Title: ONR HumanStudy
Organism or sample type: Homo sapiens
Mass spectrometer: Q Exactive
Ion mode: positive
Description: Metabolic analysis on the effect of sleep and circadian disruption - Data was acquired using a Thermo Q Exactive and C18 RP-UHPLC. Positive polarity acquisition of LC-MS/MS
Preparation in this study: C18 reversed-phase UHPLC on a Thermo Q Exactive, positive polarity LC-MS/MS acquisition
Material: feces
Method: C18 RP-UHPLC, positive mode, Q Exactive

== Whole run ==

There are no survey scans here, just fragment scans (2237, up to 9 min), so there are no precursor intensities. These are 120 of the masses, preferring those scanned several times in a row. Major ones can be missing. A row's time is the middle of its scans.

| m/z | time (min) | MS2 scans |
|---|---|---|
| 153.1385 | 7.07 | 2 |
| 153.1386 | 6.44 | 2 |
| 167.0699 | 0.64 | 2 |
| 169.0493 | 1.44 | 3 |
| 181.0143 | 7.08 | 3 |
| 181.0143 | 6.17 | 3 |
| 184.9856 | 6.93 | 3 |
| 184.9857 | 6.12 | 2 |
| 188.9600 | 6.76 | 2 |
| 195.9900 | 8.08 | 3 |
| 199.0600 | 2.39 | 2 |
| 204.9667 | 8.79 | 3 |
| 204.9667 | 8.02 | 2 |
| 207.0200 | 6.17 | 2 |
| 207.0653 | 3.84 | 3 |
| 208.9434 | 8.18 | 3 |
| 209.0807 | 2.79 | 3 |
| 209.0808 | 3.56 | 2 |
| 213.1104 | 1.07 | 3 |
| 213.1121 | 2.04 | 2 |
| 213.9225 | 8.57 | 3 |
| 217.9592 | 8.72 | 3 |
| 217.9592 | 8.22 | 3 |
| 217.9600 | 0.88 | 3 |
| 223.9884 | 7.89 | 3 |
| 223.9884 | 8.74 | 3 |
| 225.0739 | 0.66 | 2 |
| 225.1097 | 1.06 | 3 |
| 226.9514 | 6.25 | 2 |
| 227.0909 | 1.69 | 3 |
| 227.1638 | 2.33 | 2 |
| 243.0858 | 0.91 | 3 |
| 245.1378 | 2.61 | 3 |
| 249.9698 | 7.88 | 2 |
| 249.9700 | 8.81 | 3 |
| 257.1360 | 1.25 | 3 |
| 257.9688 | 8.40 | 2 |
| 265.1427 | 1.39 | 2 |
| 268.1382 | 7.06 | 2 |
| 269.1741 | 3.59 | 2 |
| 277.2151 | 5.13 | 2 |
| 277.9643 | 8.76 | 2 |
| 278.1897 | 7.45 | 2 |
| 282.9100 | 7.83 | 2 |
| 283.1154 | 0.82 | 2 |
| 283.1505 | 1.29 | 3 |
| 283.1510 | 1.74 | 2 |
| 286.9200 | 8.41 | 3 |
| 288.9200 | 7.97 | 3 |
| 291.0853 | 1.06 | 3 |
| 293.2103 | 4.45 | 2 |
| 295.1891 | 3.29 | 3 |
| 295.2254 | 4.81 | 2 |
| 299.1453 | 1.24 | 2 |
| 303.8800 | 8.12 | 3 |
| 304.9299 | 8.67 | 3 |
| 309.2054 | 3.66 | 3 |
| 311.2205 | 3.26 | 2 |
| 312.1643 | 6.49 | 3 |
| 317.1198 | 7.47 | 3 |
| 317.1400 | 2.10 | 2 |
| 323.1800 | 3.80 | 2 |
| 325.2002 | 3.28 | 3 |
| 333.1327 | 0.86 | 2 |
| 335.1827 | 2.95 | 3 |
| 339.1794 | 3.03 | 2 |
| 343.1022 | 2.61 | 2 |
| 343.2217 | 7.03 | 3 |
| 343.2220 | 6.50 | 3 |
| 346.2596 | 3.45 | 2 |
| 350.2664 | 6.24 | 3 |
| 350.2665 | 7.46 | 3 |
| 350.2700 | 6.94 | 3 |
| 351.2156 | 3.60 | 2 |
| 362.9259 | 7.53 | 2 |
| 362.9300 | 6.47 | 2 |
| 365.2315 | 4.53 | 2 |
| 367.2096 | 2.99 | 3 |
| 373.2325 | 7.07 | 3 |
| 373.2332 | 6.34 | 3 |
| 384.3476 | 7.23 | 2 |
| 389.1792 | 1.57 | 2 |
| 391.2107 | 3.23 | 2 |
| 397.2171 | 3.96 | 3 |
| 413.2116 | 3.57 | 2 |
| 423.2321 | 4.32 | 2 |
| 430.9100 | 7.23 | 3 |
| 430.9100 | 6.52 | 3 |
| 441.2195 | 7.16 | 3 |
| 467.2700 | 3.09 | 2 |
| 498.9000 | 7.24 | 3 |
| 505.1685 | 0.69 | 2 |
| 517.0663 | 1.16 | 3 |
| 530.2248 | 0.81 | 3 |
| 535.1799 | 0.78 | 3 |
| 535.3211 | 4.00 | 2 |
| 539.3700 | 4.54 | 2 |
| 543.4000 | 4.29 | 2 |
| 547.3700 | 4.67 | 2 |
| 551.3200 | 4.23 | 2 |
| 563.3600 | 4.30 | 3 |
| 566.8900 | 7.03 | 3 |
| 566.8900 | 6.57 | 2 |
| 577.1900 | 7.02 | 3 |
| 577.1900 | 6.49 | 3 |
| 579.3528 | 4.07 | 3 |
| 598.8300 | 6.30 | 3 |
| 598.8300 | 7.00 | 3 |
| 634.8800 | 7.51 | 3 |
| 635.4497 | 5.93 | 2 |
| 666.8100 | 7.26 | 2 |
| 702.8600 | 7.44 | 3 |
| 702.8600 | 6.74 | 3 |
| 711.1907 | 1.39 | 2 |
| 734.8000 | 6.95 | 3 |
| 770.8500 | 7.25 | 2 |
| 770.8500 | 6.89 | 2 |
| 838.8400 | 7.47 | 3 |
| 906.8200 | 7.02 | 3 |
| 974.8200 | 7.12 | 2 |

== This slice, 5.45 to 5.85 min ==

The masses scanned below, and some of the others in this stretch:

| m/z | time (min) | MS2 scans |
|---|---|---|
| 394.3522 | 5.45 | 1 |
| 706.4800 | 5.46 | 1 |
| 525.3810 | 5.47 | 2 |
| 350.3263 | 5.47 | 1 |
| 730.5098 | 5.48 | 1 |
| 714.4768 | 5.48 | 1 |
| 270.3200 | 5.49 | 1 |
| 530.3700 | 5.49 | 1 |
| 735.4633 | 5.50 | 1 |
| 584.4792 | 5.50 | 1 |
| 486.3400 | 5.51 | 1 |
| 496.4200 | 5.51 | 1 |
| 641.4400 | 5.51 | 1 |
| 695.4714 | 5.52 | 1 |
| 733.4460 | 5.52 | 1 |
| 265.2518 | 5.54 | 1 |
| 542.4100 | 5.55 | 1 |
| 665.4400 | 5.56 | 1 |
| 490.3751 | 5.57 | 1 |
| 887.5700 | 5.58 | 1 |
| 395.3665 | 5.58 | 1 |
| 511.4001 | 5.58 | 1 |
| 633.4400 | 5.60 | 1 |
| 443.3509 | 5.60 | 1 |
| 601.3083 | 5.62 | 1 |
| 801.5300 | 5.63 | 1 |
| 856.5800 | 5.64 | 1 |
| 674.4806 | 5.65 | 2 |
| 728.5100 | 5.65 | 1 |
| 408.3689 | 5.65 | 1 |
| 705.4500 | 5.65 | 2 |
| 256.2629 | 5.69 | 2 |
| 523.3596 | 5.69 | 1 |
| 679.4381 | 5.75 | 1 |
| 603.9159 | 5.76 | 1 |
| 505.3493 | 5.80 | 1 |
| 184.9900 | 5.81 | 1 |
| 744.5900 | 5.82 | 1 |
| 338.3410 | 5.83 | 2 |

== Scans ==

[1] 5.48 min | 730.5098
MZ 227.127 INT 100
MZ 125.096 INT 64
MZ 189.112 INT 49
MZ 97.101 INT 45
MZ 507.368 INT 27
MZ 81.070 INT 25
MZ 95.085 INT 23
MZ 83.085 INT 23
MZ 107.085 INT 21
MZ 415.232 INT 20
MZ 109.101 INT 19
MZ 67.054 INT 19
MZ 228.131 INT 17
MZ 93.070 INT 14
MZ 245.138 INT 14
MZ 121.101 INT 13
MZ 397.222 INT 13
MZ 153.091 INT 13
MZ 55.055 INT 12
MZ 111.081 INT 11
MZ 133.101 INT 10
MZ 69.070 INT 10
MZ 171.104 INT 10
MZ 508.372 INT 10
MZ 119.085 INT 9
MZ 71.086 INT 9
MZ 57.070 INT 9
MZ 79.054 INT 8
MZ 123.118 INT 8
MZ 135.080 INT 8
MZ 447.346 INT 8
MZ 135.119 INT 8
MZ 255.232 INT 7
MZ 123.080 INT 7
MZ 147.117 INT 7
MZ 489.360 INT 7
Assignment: Ion formula probably C39H72NO11+.
Peak formulas, by exact mass: 55.055: C4H7+; 57.070: C4H9+; 67.054: C5H7+; 69.070: C5H9+; 71.086: C5H11+; 79.054: C6H7+; 81.070: C6H9+; 83.085: C6H11+; 93.070: C7H9+; 95.085: C7H11+; 97.101: C7H13+; 107.085: C8H11+; 109.101: C8H13+; 111.081: C7H11O+; 119.085: C9H11+; 121.101: C9H13+; 123.118: C9H15+; 133.101: C10H13+; 135.080: C9H11O+; 147.117: C11H15+; 153.091: C9H13O2+; 189.112: C9H17O4+; 227.127: C12H19O4+; 245.138: C12H21O5+; 255.232: C16H31O2+; 397.222: C21H33O7+; 415.232: C21H35O8+; 447.346: C28H47O4+; 507.368: C30H51O6+

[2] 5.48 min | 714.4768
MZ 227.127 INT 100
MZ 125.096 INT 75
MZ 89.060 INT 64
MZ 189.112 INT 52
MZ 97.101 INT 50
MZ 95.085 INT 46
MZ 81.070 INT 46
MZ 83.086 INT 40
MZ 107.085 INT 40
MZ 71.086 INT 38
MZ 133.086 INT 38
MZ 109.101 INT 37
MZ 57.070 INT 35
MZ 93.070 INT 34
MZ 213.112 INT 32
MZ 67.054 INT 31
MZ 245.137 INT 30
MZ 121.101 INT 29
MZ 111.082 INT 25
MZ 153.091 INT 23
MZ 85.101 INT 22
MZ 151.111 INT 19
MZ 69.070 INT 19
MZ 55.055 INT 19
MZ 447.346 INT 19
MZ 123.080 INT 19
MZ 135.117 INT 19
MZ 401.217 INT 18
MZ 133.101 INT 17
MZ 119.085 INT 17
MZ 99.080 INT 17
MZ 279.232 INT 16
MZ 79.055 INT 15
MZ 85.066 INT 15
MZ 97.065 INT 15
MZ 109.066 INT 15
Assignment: Ion formula probably C38H68NO11+. (p = 0.55).
Peak formulas, by exact mass: 55.055: C4H7+; 57.070: C4H9+; 67.054: C5H7+; 69.070: C5H9+; 71.086: C5H11+; 79.055: C6H7+; 81.070: C6H9+; 83.086: C6H11+; 85.066: C5H9O+; 85.101: C6H13+; 93.070: C7H9+; 95.085: C7H11+; 97.065: C6H9O+; 97.101: C7H13+; 99.080: C6H11O+; 107.085: C8H11+; 109.066: C7H9O+; 109.101: C8H13+; 111.082: C7H11O+; 119.085: C9H11+; 121.101: C9H13+; 133.101: C10H13+; 135.117: C10H15+; 151.111: C10H15O+; 153.091: C9H13O2+; 189.112: C9H17O4+; 213.112: C11H17O4+; 227.127: C12H19O4+; 245.137: C12H21O5+; 279.232: C18H31O2+; 401.217: C20H33O8+; 447.346: C28H47O4+

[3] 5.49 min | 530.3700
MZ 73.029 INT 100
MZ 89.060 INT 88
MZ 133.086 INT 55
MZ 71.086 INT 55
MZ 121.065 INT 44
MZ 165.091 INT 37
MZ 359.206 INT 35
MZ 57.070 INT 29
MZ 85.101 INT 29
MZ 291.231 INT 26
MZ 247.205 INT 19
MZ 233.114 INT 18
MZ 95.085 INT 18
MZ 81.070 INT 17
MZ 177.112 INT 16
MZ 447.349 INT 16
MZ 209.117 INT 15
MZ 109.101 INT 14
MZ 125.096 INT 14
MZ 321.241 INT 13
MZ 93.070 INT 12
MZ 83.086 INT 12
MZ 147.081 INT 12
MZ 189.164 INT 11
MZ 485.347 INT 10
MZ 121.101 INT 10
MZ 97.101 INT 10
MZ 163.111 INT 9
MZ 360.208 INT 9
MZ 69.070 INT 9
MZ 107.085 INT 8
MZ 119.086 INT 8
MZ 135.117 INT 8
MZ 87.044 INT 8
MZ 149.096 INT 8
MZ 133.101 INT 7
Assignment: Tentatively CCCCCCCCc1ccc(OCCOCCOCCOCCOCCOCCOCC=O)cc1 or a related isomer (C28H48O8, [M+NH4]+). (p = 0.50).
Peak formulas, by exact mass: 57.070: C4H9+; 69.070: C5H9+; 71.086: C5H11+; 73.029: C3H5O2+; 81.070: C6H9+; 83.086: C6H11+; 85.101: C6H13+; 87.044: C4H7O2+; 93.070: C7H9+; 95.085: C7H11+; 97.101: C7H13+; 107.085: C8H11+; 109.101: C8H13+; 119.086: C9H11+; 121.065: C8H9O+; 121.101: C9H13+; 133.101: C10H13+; 135.117: C10H15+; 147.081: C10H11O+; 149.096: C10H13O+; 163.111: C11H15O+; 165.091: C10H13O2+; 189.164: C14H21+; 209.117: C12H17O3+; 247.205: C17H27O+; 291.231: C19H31O2+; 321.241: C20H33O3+; 359.206: C18H31O7+; 485.347: C27H49O7+ (loss of CH3NO)

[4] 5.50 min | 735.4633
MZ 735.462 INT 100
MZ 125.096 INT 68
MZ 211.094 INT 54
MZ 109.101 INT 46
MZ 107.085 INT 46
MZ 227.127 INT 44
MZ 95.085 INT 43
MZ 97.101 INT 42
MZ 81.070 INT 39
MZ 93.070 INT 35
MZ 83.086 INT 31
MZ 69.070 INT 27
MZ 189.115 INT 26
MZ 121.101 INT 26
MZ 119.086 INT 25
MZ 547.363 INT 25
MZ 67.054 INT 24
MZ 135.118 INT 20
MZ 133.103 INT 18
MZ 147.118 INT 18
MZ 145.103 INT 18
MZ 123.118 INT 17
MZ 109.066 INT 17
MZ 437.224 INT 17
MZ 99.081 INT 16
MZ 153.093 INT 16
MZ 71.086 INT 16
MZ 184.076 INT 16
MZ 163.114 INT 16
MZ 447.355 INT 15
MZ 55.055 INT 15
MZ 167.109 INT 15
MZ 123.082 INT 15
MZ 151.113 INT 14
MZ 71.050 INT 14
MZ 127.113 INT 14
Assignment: Ion formula probably C39H68NaO11+.
Peak formulas, by exact mass: 55.055: C4H7+; 67.054: C5H7+; 69.070: C5H9+; 71.050: C4H7O+; 71.086: C5H11+; 81.070: C6H9+; 83.086: C6H11+; 93.070: C7H9+; 95.085: C7H11+; 97.101: C7H13+; 99.081: C6H11O+; 107.085: C8H11+; 109.066: C7H9O+; 109.101: C8H13+; 119.086: C9H11+; 121.101: C9H13+; 123.118: C9H15+; 127.113: C8H15O+; 133.103: C10H13+; 211.094: C9H16NaO4+; 735.462: precursor

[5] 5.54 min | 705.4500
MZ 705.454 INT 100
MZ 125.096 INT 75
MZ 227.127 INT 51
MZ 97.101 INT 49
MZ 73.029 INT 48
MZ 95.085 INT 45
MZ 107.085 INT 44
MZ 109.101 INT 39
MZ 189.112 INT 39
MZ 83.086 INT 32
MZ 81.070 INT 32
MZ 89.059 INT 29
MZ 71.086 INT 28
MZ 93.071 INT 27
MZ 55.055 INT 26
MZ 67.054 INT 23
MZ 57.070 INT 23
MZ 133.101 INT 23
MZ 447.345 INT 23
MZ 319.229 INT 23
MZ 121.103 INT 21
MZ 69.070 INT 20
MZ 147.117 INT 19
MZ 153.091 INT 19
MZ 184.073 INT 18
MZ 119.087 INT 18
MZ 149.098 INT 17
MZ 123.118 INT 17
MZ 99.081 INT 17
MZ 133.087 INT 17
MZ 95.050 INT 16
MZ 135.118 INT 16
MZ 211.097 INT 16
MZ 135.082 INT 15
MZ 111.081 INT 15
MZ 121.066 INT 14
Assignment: Low-mass fragments fit 135.118 C10H15+, 133.101 C10H13+, 123.118 C9H15+, 121.103 C9H13+, 97.101 C7H13+, 93.071 C7H9+, 89.059 C4H9O2+, 83.086 C6H11+, 81.070 C6H9+, 73.029 C3H5O2+, 71.086 C5H11+, 69.070 C5H9+, 67.054 C5H7+, 57.070 C4H9+, 55.055 C4H7+. Possible markers: 89.059 (polyethylene glycol unit).

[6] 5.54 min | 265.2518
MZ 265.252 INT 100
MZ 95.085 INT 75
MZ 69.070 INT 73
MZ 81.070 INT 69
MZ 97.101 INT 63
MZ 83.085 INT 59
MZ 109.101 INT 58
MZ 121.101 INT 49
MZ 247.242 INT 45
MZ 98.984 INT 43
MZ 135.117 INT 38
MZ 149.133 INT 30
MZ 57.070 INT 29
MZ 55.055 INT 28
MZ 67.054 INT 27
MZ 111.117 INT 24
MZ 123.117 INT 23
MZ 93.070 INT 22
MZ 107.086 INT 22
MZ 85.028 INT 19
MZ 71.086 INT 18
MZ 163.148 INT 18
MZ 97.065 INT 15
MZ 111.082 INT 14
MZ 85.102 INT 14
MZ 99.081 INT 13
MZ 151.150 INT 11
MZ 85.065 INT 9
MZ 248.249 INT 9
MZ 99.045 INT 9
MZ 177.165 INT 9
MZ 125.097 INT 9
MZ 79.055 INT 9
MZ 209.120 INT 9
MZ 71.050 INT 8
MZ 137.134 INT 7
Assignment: Composition C18H33O+; not identified further. (p = 1.00). Class: Fatty Acyls.
Peak formulas, by exact mass: 55.055: C4H7+; 57.070: C4H9+; 67.054: C5H7+; 69.070: C5H9+; 71.050: C4H7O+; 71.086: C5H11+; 79.055: C6H7+; 81.070: C6H9+; 83.085: C6H11+; 85.065: C5H9O+; 85.102: C6H13+; 93.070: C7H9+; 95.085: C7H11+; 97.065: C6H9O+; 97.101: C7H13+; 99.081: C6H11O+; 107.086: C8H11+; 109.101: C8H13+; 111.082: C7H11O+; 111.117: C8H15+; 121.101: C9H13+; 123.117: C9H15+; 135.117: C10H15+; 137.134: C10H17+; 149.133: C11H17+; 163.148: C12H19+; 247.242: C18H31+ (loss of H2O); 265.252: precursor

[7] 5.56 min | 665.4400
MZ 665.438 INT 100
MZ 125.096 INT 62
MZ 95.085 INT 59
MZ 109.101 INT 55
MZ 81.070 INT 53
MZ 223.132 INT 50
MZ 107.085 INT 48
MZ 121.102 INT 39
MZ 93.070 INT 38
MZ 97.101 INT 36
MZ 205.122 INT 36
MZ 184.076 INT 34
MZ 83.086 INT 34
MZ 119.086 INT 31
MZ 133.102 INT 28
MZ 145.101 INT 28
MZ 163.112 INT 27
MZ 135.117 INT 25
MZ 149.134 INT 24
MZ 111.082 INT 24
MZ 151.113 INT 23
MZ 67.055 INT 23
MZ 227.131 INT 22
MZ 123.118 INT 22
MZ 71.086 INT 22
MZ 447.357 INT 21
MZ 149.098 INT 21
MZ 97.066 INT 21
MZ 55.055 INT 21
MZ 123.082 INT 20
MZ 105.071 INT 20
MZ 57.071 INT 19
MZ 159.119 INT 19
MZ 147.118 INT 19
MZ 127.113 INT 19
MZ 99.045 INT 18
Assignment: Low-mass fragments fit 151.113 C10H15O+, 145.101 C11H13+, 135.117 C10H15+, 133.102 C10H13+, 127.113 C8H15O+, 123.118 C9H15+, 121.102 C9H13+, 119.086 C9H11+, 111.082 C7H11O+, 109.101 C8H13+, 97.101 C7H13+, 83.086 C6H11+, 81.070 C6H9+, 71.086 C5H11+, 67.055 C5H7+, 57.071 C4H9+, 55.055 C4H7+. Tentative formulas, best first: C41H61O7+, score 0.18.

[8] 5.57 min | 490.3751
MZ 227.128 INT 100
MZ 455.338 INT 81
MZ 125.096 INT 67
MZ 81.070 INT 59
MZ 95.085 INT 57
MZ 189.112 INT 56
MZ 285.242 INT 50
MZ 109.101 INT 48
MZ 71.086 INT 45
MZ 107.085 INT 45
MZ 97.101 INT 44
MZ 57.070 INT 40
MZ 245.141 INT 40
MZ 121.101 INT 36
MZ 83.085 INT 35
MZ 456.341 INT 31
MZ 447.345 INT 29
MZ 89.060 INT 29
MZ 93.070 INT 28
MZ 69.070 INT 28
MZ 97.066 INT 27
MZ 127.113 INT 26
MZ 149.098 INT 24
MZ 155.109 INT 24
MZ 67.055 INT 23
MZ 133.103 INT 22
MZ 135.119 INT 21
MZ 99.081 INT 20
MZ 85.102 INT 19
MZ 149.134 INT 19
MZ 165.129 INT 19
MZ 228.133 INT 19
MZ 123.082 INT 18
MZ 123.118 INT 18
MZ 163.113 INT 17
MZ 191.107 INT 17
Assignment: Composition C26H52NO7+; not identified further. (p = 1.00). Class: Glycerolipids.
Peak formulas, by exact mass: 57.070: C4H9+; 67.055: C5H7+; 69.070: C5H9+; 71.086: C5H11+; 81.070: C6H9+; 83.085: C6H11+; 85.102: C6H13+; 93.070: C7H9+; 95.085: C7H11+; 97.066: C6H9O+; 97.101: C7H13+; 99.081: C6H11O+; 107.085: C8H11+; 109.101: C8H13+; 121.101: C9H13+; 123.118: C9H15+; 163.113: C11H15O+; 189.112: C9H17O4+; 191.107: C12H15O2+; 227.128: C12H19O4+; 285.242: C17H33O3+; 455.338: C26H47O6+ (loss of H2O + NH3)

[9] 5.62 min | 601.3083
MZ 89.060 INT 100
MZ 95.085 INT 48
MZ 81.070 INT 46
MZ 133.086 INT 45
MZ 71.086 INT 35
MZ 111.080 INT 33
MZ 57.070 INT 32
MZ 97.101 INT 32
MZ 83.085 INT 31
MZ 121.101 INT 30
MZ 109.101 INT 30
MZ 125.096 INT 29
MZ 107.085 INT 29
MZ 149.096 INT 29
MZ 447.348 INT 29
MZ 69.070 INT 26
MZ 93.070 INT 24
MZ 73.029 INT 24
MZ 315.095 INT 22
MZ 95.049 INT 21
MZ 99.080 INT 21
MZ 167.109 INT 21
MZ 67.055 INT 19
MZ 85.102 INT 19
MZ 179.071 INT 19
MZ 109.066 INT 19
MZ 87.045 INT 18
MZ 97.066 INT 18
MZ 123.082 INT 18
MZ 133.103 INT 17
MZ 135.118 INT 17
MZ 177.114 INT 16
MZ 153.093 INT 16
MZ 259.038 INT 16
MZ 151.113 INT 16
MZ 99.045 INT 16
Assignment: Low-mass fragments fit 151.113 C10H15O+, 135.118 C10H15+, 121.101 C9H13+, 109.101 C8H13+, 109.066 C7H9O+, 97.101 C7H13+, 89.060 C4H9O2+, 87.045 C4H7O2+, 85.102 C6H13+, 83.085 C6H11+, 81.070 C6H9+, 73.029 C3H5O2+, 71.086 C5H11+, 69.070 C5H9+, 67.055 C5H7+, 57.070 C4H9+. Possible markers: 89.060 (polyethylene glycol unit).

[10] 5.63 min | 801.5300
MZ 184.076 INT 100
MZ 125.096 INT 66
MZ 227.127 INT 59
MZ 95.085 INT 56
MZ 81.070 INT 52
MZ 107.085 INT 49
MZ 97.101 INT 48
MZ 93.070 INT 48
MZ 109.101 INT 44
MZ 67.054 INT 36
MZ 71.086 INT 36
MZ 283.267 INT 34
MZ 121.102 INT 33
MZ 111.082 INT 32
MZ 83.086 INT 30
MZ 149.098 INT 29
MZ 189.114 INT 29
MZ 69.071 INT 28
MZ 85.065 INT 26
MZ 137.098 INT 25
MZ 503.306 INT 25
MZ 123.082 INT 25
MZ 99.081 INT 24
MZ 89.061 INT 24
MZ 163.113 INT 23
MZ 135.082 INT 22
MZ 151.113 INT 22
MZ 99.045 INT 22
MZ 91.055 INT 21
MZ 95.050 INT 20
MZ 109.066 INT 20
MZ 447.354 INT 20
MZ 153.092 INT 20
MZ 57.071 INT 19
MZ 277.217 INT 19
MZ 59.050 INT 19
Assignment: Low-mass fragments fit 121.102 C9H13+, 111.082 C7H11O+, 97.101 C7H13+, 91.055 C7H7+, 89.061 C4H9O2+, 83.086 C6H11+, 81.070 C6H9+, 71.086 C5H11+, 69.071 C5H9+, 67.054 C5H7+, 59.050 C3H7O+, 57.071 C4H9+. Possible markers: 91.055 (benzyl or tropylium), 89.061 (polyethylene glycol unit).

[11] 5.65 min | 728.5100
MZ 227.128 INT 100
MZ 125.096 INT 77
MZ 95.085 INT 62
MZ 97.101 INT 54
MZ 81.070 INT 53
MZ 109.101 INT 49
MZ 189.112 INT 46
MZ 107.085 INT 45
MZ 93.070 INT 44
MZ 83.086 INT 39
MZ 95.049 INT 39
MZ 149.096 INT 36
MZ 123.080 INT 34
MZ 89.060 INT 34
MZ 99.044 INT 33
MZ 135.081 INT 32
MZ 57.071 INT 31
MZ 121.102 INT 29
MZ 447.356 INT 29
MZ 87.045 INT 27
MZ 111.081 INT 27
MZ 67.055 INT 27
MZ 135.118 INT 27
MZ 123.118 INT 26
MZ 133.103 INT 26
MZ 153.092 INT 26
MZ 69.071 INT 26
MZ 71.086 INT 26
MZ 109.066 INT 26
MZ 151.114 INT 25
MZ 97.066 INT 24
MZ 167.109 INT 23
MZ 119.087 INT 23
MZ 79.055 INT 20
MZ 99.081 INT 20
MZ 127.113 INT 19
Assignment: Low-mass fragments fit 127.113 C8H15O+, 123.118 C9H15+, 121.102 C9H13+, 111.081 C7H11O+, 109.066 C7H9O+, 97.101 C7H13+, 93.070 C7H9+, 89.060 C4H9O2+, 87.045 C4H7O2+, 83.086 C6H11+, 81.070 C6H9+, 79.055 C6H7+, 71.086 C5H11+, 69.071 C5H9+, 67.055 C5H7+, 57.071 C4H9+. Possible markers: 89.060 (polyethylene glycol unit). Tentative formulas, best first: C43H70NO8+, score 0.15.

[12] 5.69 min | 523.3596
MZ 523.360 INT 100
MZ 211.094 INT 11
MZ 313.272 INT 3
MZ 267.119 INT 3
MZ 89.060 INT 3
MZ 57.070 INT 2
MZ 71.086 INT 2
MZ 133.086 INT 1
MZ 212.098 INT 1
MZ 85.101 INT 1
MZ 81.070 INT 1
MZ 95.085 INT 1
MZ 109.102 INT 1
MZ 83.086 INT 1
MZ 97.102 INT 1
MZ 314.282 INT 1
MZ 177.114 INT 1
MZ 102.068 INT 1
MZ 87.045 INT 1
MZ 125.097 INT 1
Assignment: Ion formula probably C28H52NaO7+.
Peak formulas, by exact mass: 57.070: C4H9+; 71.086: C5H11+; 81.070: C6H9+; 83.086: C6H11+; 85.101: C6H13+; 87.045: C4H7O2+; 95.085: C7H11+; 97.102: C7H13+; 109.102: C8H13+; 211.094: C9H16NaO4+; 313.272: C19H37O3+; 523.360: precursor

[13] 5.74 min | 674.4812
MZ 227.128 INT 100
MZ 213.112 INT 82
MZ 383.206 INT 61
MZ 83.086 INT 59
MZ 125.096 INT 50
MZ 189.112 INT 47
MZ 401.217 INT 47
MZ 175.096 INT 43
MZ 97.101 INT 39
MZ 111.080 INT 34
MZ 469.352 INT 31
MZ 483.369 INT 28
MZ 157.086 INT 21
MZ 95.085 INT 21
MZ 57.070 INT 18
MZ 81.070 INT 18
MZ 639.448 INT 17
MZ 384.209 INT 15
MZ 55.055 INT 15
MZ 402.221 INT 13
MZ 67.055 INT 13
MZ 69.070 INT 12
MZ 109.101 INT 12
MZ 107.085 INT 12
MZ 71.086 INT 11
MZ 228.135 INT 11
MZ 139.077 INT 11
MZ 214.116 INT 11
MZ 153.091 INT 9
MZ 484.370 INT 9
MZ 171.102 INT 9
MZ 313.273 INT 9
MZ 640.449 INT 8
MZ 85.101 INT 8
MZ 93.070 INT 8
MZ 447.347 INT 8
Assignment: Ion formula probably C36H68NO10+.
Peak formulas, by exact mass: 55.055: C4H7+; 57.070: C4H9+; 67.055: C5H7+; 69.070: C5H9+; 71.086: C5H11+; 81.070: C6H9+; 83.086: C6H11+; 85.101: C6H13+; 93.070: C7H9+; 95.085: C7H11+; 97.101: C7H13+; 107.085: C8H11+; 109.101: C8H13+; 111.080: C7H11O+; 153.091: C9H13O2+; 157.086: C8H13O3+; 171.102: C9H15O3+; 175.096: C8H15O4+; 189.112: C9H17O4+; 213.112: C11H17O4+; 227.128: C12H19O4+; 313.273: C19H37O3+; 401.217: C20H33O8+; 469.352: C27H49O6+; 483.369: C28H51O6+; 639.448: C36H63O9+ (loss of H2O + NH3)

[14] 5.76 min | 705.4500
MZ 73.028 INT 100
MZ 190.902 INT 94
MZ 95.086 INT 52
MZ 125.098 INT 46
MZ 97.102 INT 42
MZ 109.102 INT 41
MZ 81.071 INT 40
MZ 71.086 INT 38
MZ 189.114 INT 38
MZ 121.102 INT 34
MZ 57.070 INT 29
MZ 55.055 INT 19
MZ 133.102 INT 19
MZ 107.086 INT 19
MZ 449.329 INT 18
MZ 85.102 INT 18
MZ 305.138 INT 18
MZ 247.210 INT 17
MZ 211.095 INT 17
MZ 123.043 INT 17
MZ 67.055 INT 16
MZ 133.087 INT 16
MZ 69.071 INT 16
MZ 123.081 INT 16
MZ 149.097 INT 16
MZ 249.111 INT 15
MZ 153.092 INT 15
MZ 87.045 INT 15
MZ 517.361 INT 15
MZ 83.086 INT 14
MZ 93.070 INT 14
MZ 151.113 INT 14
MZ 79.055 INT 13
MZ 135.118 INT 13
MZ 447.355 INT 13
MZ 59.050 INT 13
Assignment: Ion formula probably C38H66NaO10+.
Peak formulas, by exact mass: 55.055: C4H7+; 57.070: C4H9+; 59.050: C3H7O+; 67.055: C5H7+; 69.071: C5H9+; 71.086: C5H11+; 73.028: C3H5O2+; 79.055: C6H7+; 81.071: C6H9+; 83.086: C6H11+; 85.102: C6H13+; 87.045: C4H7O2+; 93.070: C7H9+; 95.086: C7H11+; 97.102: C7H13+; 107.086: C8H11+; 109.102: C8H13+; 121.102: C9H13+; 133.102: C10H13+; 135.118: C10H15+; 149.097: C10H13O+; 151.113: C10H15O+; 153.092: C9H13O2+; 449.329: C27H45O5+

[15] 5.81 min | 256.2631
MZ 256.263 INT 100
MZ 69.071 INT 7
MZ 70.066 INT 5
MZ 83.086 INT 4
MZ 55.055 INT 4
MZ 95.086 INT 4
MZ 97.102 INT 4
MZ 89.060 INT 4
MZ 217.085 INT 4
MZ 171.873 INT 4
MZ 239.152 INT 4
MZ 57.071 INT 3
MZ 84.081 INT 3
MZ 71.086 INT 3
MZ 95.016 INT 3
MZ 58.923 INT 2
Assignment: Ion C16H34NO+, likely [M+H]+ of C16H33NO; structure open. (p = 0.79).
Peak formulas, by exact mass: 55.055: C4H7+; 57.071: C4H9+; 69.071: C5H9+; 70.066: C4H8N+; 71.086: C5H11+; 83.086: C6H11+; 84.081: C5H10N+; 95.086: C7H11+; 97.102: C7H13+; 256.263: precursor

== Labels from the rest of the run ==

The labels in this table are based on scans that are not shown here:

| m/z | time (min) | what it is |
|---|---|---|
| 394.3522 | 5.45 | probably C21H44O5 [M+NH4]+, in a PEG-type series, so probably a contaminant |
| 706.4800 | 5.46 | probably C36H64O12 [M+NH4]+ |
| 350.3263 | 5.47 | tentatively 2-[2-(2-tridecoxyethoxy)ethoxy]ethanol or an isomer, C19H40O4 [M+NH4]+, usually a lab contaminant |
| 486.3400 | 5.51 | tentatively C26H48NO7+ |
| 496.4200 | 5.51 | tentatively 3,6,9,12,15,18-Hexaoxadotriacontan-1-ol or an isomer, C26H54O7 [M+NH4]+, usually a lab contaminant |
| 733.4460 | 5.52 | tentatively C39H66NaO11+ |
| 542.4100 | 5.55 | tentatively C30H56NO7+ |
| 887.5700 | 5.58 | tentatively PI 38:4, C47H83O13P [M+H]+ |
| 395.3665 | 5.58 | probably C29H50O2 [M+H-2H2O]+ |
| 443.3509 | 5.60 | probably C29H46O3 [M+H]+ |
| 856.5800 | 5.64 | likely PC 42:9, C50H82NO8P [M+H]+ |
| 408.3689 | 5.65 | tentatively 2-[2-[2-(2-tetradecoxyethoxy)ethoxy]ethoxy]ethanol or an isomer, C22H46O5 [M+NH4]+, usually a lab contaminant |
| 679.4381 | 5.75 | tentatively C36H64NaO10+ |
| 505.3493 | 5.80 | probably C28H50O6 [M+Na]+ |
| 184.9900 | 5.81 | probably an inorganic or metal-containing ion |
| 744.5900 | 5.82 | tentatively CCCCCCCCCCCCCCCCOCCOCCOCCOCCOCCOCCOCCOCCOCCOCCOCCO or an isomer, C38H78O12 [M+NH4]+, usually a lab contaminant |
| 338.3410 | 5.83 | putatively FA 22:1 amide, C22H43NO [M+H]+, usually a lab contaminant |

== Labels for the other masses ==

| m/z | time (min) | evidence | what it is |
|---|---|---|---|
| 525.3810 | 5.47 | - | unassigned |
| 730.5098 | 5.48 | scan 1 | tentatively C39H72NO11+ |
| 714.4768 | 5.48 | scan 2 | tentatively C38H68NO11+ |
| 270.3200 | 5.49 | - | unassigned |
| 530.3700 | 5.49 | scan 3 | tentatively CCCCCCCCc1ccc(OCCOCCOCCOCCOCCOCCOCC=O)cc1 or an isomer, C28H48O8 [M+NH4]+, usually a lab contaminant |
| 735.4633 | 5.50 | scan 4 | tentatively C39H68NaO11+ |
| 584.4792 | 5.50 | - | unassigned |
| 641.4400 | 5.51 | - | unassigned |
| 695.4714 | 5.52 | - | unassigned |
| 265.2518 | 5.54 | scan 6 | C18H33O+ |
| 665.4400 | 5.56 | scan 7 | unassigned |
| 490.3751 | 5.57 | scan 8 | C26H52NO7+ |
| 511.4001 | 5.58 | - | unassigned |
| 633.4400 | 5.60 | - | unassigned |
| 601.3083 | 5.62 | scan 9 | unassigned |
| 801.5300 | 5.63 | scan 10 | unassigned |
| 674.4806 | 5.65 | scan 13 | tentatively C36H68NO10+ |
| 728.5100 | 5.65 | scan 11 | unassigned |
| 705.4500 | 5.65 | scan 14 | tentatively C38H66NaO10+ |
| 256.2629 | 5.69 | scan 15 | probably C16H33NO [M+H]+ |
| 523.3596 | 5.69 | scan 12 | tentatively C28H52NaO7+ |
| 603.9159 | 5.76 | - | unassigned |